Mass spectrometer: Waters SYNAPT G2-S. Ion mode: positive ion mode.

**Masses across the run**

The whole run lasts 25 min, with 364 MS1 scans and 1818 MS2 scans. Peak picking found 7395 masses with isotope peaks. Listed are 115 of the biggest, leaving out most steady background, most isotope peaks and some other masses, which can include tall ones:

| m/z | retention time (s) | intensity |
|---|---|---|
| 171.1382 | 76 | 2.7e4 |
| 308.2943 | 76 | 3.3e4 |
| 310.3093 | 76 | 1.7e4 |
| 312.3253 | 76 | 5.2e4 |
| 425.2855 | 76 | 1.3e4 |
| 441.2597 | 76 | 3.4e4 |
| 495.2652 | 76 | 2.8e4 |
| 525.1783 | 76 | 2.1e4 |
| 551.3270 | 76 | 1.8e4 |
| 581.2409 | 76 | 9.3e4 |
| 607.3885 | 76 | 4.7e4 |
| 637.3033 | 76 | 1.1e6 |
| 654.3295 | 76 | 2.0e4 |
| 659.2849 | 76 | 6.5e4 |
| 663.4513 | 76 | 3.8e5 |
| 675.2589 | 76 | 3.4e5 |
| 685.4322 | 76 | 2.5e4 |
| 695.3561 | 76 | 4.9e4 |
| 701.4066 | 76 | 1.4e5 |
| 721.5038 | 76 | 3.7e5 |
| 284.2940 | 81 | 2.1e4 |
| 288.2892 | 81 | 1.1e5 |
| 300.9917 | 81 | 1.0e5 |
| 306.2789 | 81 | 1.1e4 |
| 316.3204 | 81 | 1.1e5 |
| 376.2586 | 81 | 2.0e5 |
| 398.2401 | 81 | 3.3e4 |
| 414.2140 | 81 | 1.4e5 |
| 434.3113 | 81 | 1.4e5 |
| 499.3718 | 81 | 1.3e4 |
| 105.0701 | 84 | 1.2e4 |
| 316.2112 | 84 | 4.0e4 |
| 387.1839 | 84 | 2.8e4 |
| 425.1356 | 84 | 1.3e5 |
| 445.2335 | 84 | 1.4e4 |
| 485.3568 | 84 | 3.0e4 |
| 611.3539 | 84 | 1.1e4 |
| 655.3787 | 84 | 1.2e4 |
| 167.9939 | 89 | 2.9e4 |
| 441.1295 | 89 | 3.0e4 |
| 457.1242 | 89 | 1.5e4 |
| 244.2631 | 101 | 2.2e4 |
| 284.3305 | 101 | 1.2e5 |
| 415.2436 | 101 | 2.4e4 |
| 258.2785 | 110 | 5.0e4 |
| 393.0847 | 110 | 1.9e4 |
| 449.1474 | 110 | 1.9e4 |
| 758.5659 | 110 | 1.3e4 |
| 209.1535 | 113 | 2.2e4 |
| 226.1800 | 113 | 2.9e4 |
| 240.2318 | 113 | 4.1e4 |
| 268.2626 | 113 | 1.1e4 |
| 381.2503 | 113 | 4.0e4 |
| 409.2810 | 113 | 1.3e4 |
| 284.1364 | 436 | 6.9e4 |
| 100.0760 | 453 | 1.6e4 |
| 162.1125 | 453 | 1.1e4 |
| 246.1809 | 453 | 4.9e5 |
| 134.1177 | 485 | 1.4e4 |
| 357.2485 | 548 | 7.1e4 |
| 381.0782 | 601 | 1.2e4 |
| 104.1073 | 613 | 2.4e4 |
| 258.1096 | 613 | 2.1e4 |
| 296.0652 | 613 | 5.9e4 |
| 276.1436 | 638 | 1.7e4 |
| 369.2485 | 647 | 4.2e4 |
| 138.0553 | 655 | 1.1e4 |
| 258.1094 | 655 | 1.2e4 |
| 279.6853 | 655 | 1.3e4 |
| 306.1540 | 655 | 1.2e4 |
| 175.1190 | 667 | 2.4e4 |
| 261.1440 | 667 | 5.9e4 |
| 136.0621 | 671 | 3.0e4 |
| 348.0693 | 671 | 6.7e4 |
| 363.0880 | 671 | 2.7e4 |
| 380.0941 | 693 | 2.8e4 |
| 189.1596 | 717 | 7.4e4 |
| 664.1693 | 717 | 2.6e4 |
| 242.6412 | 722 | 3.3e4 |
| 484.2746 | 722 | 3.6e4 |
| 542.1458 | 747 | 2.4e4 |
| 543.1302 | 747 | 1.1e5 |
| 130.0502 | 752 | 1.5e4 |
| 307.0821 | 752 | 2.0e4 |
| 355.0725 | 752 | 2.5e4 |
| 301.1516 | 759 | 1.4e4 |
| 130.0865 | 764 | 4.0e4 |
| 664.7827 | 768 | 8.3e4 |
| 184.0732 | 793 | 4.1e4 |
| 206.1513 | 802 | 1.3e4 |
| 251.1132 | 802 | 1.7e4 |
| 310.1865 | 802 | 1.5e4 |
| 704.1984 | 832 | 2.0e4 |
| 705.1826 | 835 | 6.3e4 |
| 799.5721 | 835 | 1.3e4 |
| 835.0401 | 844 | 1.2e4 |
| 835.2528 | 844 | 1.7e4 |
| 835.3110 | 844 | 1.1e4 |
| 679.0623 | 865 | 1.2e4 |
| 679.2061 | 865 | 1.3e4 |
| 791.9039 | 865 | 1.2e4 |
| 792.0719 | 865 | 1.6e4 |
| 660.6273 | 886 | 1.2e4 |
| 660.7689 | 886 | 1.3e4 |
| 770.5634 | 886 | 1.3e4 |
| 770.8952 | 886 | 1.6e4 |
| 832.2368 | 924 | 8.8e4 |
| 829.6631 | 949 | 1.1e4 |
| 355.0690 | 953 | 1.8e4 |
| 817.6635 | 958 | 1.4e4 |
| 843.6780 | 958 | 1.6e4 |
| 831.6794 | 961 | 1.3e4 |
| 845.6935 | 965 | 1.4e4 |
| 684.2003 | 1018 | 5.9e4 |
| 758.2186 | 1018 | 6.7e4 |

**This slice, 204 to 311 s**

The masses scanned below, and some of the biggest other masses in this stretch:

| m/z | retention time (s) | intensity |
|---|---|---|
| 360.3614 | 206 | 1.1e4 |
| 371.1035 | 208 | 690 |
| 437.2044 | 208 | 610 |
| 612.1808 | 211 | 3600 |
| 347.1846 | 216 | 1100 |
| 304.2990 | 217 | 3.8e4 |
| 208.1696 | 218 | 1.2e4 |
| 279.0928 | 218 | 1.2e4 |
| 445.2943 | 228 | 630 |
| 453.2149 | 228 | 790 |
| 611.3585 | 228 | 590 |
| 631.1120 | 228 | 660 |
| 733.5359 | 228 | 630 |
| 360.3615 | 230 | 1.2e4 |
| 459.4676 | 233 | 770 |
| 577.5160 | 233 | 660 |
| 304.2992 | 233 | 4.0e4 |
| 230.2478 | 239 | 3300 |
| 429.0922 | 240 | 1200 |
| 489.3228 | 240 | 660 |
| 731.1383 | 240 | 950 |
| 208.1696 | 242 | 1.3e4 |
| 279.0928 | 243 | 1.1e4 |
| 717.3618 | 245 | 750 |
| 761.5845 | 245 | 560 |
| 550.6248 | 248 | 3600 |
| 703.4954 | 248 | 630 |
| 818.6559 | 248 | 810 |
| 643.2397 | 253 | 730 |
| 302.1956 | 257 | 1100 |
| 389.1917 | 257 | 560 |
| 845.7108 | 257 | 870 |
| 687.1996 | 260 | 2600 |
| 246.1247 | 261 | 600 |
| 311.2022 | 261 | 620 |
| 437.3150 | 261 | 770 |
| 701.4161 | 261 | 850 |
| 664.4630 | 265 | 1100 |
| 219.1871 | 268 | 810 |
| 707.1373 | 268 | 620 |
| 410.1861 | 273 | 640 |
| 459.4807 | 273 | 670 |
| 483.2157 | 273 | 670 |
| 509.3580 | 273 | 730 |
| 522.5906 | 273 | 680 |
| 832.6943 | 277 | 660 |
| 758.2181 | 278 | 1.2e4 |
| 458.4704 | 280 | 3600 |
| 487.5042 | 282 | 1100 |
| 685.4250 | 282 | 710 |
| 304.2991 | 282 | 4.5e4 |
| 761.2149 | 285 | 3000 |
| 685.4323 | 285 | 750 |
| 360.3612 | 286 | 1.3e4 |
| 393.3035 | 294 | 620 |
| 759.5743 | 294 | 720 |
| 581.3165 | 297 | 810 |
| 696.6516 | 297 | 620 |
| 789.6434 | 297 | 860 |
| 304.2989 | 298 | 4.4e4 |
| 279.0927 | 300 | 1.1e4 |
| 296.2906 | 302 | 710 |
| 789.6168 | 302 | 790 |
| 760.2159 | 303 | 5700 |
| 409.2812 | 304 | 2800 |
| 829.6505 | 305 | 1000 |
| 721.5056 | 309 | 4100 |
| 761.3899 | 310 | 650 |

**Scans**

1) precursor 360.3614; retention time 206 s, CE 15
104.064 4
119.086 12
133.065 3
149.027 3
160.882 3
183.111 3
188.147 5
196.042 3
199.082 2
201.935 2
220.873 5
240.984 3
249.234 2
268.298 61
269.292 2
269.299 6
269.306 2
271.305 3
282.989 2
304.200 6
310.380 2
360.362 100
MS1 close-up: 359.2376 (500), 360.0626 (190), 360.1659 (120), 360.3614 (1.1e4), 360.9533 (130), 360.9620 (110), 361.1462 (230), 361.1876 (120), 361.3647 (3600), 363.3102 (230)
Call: Tentative composition C25H46N+.

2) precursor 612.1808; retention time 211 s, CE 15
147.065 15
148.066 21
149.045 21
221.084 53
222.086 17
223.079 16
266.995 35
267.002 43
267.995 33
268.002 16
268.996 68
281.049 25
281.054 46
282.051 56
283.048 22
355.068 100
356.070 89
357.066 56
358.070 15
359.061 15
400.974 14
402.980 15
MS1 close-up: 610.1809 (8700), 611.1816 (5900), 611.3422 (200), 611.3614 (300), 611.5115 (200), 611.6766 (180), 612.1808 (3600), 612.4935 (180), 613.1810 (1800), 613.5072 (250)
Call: Fragments with one fitting formula: 149.045 C6H5N4O+, 147.065 C6H11O4+. Formula: undetermined. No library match.

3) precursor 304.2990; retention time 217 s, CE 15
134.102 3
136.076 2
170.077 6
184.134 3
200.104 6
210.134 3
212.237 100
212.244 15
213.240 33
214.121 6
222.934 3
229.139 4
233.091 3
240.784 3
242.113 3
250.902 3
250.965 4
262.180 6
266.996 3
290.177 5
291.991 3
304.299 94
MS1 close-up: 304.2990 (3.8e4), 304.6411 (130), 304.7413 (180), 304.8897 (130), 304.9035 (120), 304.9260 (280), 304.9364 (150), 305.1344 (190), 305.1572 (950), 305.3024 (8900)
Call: Tentatively Benzododecinium, CCCCCCCCCCCC[N+](C)(C)Cc1ccccc1 or a related isomer (C21H38N, [M]+). (p = 0.55). Class: Benzene and substituted derivatives.
Fragment ions: 212.237: C14H30N+ (C7H8 lost); 304.299: C21H38N+ precursor
Chance of each structure for C21H38N [M]+: Benzododecinium, CCCCCCCCCCCC[N+](C)(C)Cc1ccccc1, p=34%; something else, p=66%

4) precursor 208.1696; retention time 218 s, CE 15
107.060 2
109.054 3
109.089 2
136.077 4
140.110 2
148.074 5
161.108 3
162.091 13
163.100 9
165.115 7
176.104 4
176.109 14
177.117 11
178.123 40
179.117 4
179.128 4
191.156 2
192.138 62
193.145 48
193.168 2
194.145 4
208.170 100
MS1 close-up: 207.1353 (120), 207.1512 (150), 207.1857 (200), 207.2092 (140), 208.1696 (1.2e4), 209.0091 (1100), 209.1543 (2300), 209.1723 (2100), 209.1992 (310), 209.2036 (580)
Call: Ion C13H22NO+, likely [M+H]+ of C13H21NO; structure open. This scan alone may not settle the call. (p = 0.71).
Fragment ions: 165.115: C10H15NO+•; 178.123: C11H16NO+ (C2H6 lost); 192.138: C12H18NO+ (CH4 lost); 193.145: C12H19NO+•; 208.170: C13H22NO+ precursor

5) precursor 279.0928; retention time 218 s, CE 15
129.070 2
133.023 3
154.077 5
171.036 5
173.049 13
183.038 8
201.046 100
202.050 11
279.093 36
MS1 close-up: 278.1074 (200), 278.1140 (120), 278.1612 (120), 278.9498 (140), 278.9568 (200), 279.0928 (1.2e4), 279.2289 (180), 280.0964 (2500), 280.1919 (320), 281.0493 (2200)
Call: C18H15OP, seen as [M+H]+; assigned to Triphenylphosphine oxide, O=P(c1ccccc1)(c1ccccc1)c1ccccc1. (p = 0.93). Class: Benzene and substituted derivatives. This scan alone may not settle the call.
Fragment ions: 201.046: C12H10OP+ (piece *P(=O)(c1ccccc1)c1ccccc1); 279.093: C18H16OP+ precursor
Chance of each structure for C18H15OP [M+H]+: Triphenylphosphine oxide, O=P(c1ccccc1)(c1ccccc1)c1ccccc1, p=93%; something else, p=7%

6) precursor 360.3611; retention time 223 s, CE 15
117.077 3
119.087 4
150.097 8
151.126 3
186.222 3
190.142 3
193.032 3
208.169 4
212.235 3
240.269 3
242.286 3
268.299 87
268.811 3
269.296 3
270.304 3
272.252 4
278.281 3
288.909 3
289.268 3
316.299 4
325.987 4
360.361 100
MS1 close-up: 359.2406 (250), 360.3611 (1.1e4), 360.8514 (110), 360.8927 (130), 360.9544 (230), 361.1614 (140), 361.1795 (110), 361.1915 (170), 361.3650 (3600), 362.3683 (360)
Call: The ion is C25H46N+. This scan alone may not settle the call. (p = 0.93).
Fragment ions: 268.299: C18H38N+ (C7H8 lost); 316.299: C22H38N+ (C3H8 lost); 360.361: C25H46N+ precursor
Chance of each structure for C25H46N [M]+: Cetalkonium, CCCCCCCCCCCCCCCC[N+](C)(C)Cc1ccccc1, p=20%; something else, p=80%

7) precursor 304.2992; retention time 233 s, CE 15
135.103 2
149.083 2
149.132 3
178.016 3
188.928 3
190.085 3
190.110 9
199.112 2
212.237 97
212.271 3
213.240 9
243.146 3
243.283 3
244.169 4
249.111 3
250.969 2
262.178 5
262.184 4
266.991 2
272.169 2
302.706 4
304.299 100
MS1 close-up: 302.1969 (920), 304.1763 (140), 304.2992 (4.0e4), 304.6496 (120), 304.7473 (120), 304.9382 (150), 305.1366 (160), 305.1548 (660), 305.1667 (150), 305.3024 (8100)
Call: Tentatively Benzododecinium, CCCCCCCCCCCC[N+](C)(C)Cc1ccccc1 or a related isomer (C21H38N, [M]+). (p = 0.69). Class: Benzene and substituted derivatives.
Fragment ions: 212.237: C14H30N+ (C7H8 lost); 304.299: C21H38N+ precursor
Chance of each structure for C21H38N [M]+: Benzododecinium, CCCCCCCCCCCC[N+](C)(C)Cc1ccccc1, p=34%; something else, p=66%

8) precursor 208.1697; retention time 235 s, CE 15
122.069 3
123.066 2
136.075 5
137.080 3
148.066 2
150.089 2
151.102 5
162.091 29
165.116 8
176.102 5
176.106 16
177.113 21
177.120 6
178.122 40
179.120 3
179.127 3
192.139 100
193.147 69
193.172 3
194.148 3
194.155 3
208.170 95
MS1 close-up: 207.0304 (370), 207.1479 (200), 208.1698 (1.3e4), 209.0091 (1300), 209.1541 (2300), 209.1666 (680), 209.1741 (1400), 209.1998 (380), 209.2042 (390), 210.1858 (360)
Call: Tentative composition C13H22NO+. This scan alone may not settle the call.

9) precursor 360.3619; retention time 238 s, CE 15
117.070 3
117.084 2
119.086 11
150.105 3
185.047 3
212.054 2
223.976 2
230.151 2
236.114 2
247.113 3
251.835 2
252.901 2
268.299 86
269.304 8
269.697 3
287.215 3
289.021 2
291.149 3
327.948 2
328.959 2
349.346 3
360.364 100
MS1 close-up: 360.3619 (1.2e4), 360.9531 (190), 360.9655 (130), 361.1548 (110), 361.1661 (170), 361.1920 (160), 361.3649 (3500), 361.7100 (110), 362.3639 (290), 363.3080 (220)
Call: Fragments with one fitting formula: 119.086 C9H11+. Candidate ion formulas, none certain: C25H46N+, score 0.36. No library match.

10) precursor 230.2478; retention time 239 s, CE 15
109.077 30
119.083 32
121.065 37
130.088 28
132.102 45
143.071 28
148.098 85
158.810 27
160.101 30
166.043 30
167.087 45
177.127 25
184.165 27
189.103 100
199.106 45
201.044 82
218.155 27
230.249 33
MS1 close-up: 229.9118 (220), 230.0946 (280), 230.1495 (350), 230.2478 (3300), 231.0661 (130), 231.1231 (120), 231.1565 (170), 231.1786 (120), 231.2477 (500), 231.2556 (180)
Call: Tentative composition C14H32NO+. This scan alone may not settle the call. Some main peaks are unassigned, so the spectrum may be mixed.

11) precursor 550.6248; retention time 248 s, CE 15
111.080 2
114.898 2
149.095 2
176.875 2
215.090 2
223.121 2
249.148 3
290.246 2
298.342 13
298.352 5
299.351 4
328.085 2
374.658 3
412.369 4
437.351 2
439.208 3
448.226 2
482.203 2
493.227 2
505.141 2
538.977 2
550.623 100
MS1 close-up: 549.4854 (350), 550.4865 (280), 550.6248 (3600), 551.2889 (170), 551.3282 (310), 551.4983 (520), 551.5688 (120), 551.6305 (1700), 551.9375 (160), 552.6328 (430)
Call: Fragments with one fitting formula: 149.095 C10H13O+, 111.080 C7H11O+. Formula: undetermined. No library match.

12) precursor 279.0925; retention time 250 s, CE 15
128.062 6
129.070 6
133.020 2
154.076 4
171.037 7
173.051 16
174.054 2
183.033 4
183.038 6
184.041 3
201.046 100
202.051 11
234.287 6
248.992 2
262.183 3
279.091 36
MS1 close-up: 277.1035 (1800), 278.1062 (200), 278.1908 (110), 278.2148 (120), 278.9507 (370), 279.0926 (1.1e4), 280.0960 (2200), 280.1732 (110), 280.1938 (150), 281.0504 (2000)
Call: Ion C18H16OP+, likely [M+H]+ of C18H15OP; structure open. (p = 0.93). Class: Benzene and substituted derivatives. This scan alone may not settle the call.
Fragment ions: 201.046: C12H10OP+ (C6H6 lost); 279.091: C18H16OP+ precursor
Chance of each structure for C18H15OP [M+H]+: Triphenylphosphine oxide, O=P(c1ccccc1)(c1ccccc1)c1ccccc1, p=10%; something else, p=90%

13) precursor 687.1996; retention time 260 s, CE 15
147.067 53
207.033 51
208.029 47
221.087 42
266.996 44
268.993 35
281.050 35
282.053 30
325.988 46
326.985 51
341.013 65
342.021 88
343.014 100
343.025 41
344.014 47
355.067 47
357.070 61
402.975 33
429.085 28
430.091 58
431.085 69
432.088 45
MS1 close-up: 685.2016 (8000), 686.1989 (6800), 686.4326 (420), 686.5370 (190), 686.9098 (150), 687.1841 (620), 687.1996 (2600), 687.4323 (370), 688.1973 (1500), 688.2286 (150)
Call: Fragments with one fitting formula: 147.067 C7H7N4+. Formula: undetermined. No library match. The spectrum may be mixed.

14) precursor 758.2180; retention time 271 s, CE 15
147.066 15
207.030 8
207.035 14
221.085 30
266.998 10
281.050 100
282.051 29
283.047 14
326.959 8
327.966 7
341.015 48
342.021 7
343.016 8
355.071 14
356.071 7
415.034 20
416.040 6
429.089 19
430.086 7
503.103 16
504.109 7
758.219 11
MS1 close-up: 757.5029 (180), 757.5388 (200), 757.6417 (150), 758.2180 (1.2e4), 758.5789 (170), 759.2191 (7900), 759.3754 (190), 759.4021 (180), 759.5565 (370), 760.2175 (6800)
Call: Fragments with one fitting formula: 147.066 C7H7N4+. Formula: undetermined. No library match.

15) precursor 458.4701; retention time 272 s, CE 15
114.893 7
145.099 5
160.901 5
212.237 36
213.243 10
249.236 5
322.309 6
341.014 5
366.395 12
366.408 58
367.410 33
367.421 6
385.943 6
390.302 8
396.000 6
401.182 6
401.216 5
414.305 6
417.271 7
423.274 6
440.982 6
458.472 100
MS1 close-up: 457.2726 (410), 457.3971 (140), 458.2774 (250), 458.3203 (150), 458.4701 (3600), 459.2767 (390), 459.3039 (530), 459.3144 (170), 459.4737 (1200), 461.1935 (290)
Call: Tentative composition C32H60N+. This scan alone may not settle the call.

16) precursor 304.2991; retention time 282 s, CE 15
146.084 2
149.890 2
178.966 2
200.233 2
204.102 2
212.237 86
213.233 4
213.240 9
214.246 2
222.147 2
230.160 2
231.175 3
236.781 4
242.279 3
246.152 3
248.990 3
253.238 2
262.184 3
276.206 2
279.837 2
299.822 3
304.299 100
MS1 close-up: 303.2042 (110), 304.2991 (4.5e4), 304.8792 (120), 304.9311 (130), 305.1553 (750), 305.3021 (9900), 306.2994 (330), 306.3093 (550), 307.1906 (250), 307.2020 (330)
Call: Tentatively Benzododecinium, CCCCCCCCCCCC[N+](C)(C)Cc1ccccc1 or a related isomer (C21H38N, [M]+). (p = 0.69). Class: Benzene and substituted derivatives.
Fragment ions: 212.237: C14H30N+ (C7H8 lost); 304.299: C21H38N+ precursor
Chance of each structure for C21H38N [M]+: Benzododecinium, CCCCCCCCCCCC[N+](C)(C)Cc1ccccc1, p=34%; something else, p=66%

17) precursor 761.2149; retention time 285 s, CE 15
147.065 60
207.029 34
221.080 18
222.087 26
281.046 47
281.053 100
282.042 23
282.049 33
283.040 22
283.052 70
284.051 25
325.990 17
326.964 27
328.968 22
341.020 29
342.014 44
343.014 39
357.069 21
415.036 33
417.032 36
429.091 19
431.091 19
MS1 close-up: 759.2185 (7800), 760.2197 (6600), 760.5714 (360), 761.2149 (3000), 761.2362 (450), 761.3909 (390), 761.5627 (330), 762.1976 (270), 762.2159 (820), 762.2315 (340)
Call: Reads as siloxane background ion. This scan alone may not settle the call. (p = 0.93) The spectrum may be mixed.

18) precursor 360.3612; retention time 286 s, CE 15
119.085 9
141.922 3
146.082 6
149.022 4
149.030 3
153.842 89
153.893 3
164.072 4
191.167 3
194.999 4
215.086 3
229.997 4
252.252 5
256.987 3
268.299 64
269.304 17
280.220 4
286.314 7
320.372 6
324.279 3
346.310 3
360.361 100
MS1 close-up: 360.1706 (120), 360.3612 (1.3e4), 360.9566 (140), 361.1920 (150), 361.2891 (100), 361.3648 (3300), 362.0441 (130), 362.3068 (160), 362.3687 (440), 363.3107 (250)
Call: The ion is C25H46N+. This scan alone may not settle the call.

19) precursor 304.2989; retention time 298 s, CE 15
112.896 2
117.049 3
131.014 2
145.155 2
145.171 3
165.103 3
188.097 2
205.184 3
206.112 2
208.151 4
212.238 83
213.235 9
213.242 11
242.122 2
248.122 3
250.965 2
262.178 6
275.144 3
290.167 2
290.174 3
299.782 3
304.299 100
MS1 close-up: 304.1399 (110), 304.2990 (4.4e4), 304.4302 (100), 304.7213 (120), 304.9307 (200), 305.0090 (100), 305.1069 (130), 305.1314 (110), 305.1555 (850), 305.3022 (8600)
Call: Tentatively Benzododecinium, CCCCCCCCCCCC[N+](C)(C)Cc1ccccc1 or a related isomer (C21H38N, [M]+). (p = 0.52). Class: Benzene and substituted derivatives. This scan alone may not settle the call.
Fragment ions: 212.238: C14H30N+ (C7H8 lost); 304.299: C21H38N+ precursor

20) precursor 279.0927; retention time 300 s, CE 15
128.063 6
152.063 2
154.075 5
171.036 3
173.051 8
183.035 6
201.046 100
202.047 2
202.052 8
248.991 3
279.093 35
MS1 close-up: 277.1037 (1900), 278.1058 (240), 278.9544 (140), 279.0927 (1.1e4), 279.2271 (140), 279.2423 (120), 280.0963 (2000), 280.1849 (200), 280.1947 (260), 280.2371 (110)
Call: [M+H]+ of C18H15OP; best candidate, uncertain: Triphenylphosphine oxide, O=P(c1ccccc1)(c1ccccc1)c1ccccc1. (p = 0.70). Class: Benzene and substituted derivatives. This scan alone may not settle the call.
Fragment ions: 201.046: C12H10OP+ (C6H6 lost); 279.093: C18H16OP+ precursor
Chance of each structure for C18H15OP [M+H]+: Triphenylphosphine oxide, O=P(c1ccccc1)(c1ccccc1)c1ccccc1, p=70%; something else, p=30%

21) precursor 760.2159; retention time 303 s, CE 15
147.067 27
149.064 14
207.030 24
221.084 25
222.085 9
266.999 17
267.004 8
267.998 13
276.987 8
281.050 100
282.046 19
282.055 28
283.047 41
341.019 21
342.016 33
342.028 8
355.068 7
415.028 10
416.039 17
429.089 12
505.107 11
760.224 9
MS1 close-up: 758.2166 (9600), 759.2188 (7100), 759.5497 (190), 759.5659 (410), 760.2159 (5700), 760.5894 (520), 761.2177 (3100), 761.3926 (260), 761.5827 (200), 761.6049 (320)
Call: Reads as siloxane background ion. (p = 0.95)

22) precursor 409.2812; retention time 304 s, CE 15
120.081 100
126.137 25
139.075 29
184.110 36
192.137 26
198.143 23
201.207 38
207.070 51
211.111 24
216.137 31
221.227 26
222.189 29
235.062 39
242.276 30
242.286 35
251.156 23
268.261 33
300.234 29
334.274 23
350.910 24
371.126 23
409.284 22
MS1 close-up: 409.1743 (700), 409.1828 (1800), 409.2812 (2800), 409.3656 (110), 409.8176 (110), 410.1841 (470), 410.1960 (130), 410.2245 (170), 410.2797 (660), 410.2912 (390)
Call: Fragments with one fitting formula: 120.081 C8H10N+. Formula: undetermined. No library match. The spectrum may be mixed.

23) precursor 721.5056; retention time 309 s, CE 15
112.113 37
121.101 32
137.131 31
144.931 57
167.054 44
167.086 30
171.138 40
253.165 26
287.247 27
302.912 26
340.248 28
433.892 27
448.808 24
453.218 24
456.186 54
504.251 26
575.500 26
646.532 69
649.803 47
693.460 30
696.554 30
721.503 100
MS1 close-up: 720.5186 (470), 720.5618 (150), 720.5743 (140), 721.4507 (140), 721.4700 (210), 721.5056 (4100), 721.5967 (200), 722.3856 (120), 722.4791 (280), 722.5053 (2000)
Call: Fragments with one fitting formula: 171.138 C10H19O2+, 121.101 C9H13+. Formula: undetermined. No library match.

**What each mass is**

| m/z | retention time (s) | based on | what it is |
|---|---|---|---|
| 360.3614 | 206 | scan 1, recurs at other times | tentatively C25H46N+ (perhaps background, or a peak's tail) |
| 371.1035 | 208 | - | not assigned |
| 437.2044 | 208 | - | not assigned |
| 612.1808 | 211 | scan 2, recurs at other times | not assigned (perhaps background, or a peak's tail) |
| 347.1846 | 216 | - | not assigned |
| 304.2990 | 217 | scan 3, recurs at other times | tentatively Benzododecinium or an isomer, C21H38N [M]+, usually a lab contaminant (perhaps background, or a peak's tail) |
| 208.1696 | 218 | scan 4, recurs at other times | probably C13H21NO [M+H]+ (perhaps background, or a peak's tail) |
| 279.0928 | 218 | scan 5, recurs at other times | likely Triphenylphosphine oxide, C18H15OP [M+H]+, usually a lab contaminant (perhaps background, or a peak's tail) |
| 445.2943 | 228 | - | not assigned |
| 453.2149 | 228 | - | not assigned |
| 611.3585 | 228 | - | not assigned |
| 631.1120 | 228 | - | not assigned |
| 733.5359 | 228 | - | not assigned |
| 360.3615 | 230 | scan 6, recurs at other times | probably C25H46N+ (perhaps background, or a peak's tail) |
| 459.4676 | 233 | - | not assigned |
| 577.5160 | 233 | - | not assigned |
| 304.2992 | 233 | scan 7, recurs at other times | tentatively Benzododecinium or an isomer, C21H38N [M]+, usually a lab contaminant (perhaps background, or a peak's tail) |
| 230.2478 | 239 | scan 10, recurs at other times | tentatively C14H32NO+ (the spectrum may be mixed) (perhaps background, or a peak's tail) |
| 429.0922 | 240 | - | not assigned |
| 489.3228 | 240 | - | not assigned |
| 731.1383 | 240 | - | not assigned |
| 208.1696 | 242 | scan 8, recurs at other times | tentatively C13H22NO+ (perhaps background, or a peak's tail) |
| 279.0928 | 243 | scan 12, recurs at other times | probably C18H15OP [M+H]+ (perhaps background, or a peak's tail) |
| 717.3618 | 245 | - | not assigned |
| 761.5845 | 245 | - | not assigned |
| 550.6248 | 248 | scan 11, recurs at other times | not assigned (perhaps background, or a peak's tail) |
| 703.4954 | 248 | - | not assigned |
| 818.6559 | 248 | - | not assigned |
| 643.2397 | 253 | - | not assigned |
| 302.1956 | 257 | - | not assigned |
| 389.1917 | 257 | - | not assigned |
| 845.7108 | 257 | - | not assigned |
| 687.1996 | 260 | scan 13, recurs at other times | not assigned (perhaps background, or a peak's tail) |
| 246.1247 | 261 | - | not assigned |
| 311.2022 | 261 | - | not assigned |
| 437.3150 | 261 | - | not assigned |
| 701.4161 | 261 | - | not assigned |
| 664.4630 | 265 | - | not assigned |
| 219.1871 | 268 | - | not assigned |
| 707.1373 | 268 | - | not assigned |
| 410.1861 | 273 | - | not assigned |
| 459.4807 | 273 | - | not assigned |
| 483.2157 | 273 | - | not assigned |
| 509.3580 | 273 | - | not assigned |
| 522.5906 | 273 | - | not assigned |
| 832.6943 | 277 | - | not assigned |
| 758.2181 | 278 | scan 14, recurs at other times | not assigned (perhaps background, or a peak's tail) |
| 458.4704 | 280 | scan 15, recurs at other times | tentatively C32H60N+ (perhaps background, or a peak's tail) |
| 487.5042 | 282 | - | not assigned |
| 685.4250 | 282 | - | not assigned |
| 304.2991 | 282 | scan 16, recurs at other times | tentatively Benzododecinium or an isomer, C21H38N [M]+, usually a lab contaminant (perhaps background, or a peak's tail) |
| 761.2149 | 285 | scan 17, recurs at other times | probably a siloxane background ion (perhaps background, or a peak's tail) |
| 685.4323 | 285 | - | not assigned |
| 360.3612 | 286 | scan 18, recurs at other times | probably C25H46N+ (perhaps background, or a peak's tail) |
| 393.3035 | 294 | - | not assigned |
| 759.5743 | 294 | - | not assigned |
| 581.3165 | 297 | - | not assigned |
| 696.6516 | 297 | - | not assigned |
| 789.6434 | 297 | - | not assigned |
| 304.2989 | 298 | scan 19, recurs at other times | tentatively Benzododecinium or an isomer, C21H38N [M]+, usually a lab contaminant (perhaps background, or a peak's tail) |
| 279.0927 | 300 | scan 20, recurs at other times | tentatively Triphenylphosphine oxide, C18H15OP [M+H]+, usually a lab contaminant (perhaps background, or a peak's tail) |
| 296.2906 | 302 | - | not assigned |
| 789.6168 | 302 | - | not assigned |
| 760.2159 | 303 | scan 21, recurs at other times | probably a siloxane background ion (perhaps background, or a peak's tail) |
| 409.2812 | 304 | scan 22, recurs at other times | not assigned (perhaps background, or a peak's tail) |
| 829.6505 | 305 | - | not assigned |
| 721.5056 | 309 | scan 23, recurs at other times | not assigned (perhaps background, or a peak's tail) |
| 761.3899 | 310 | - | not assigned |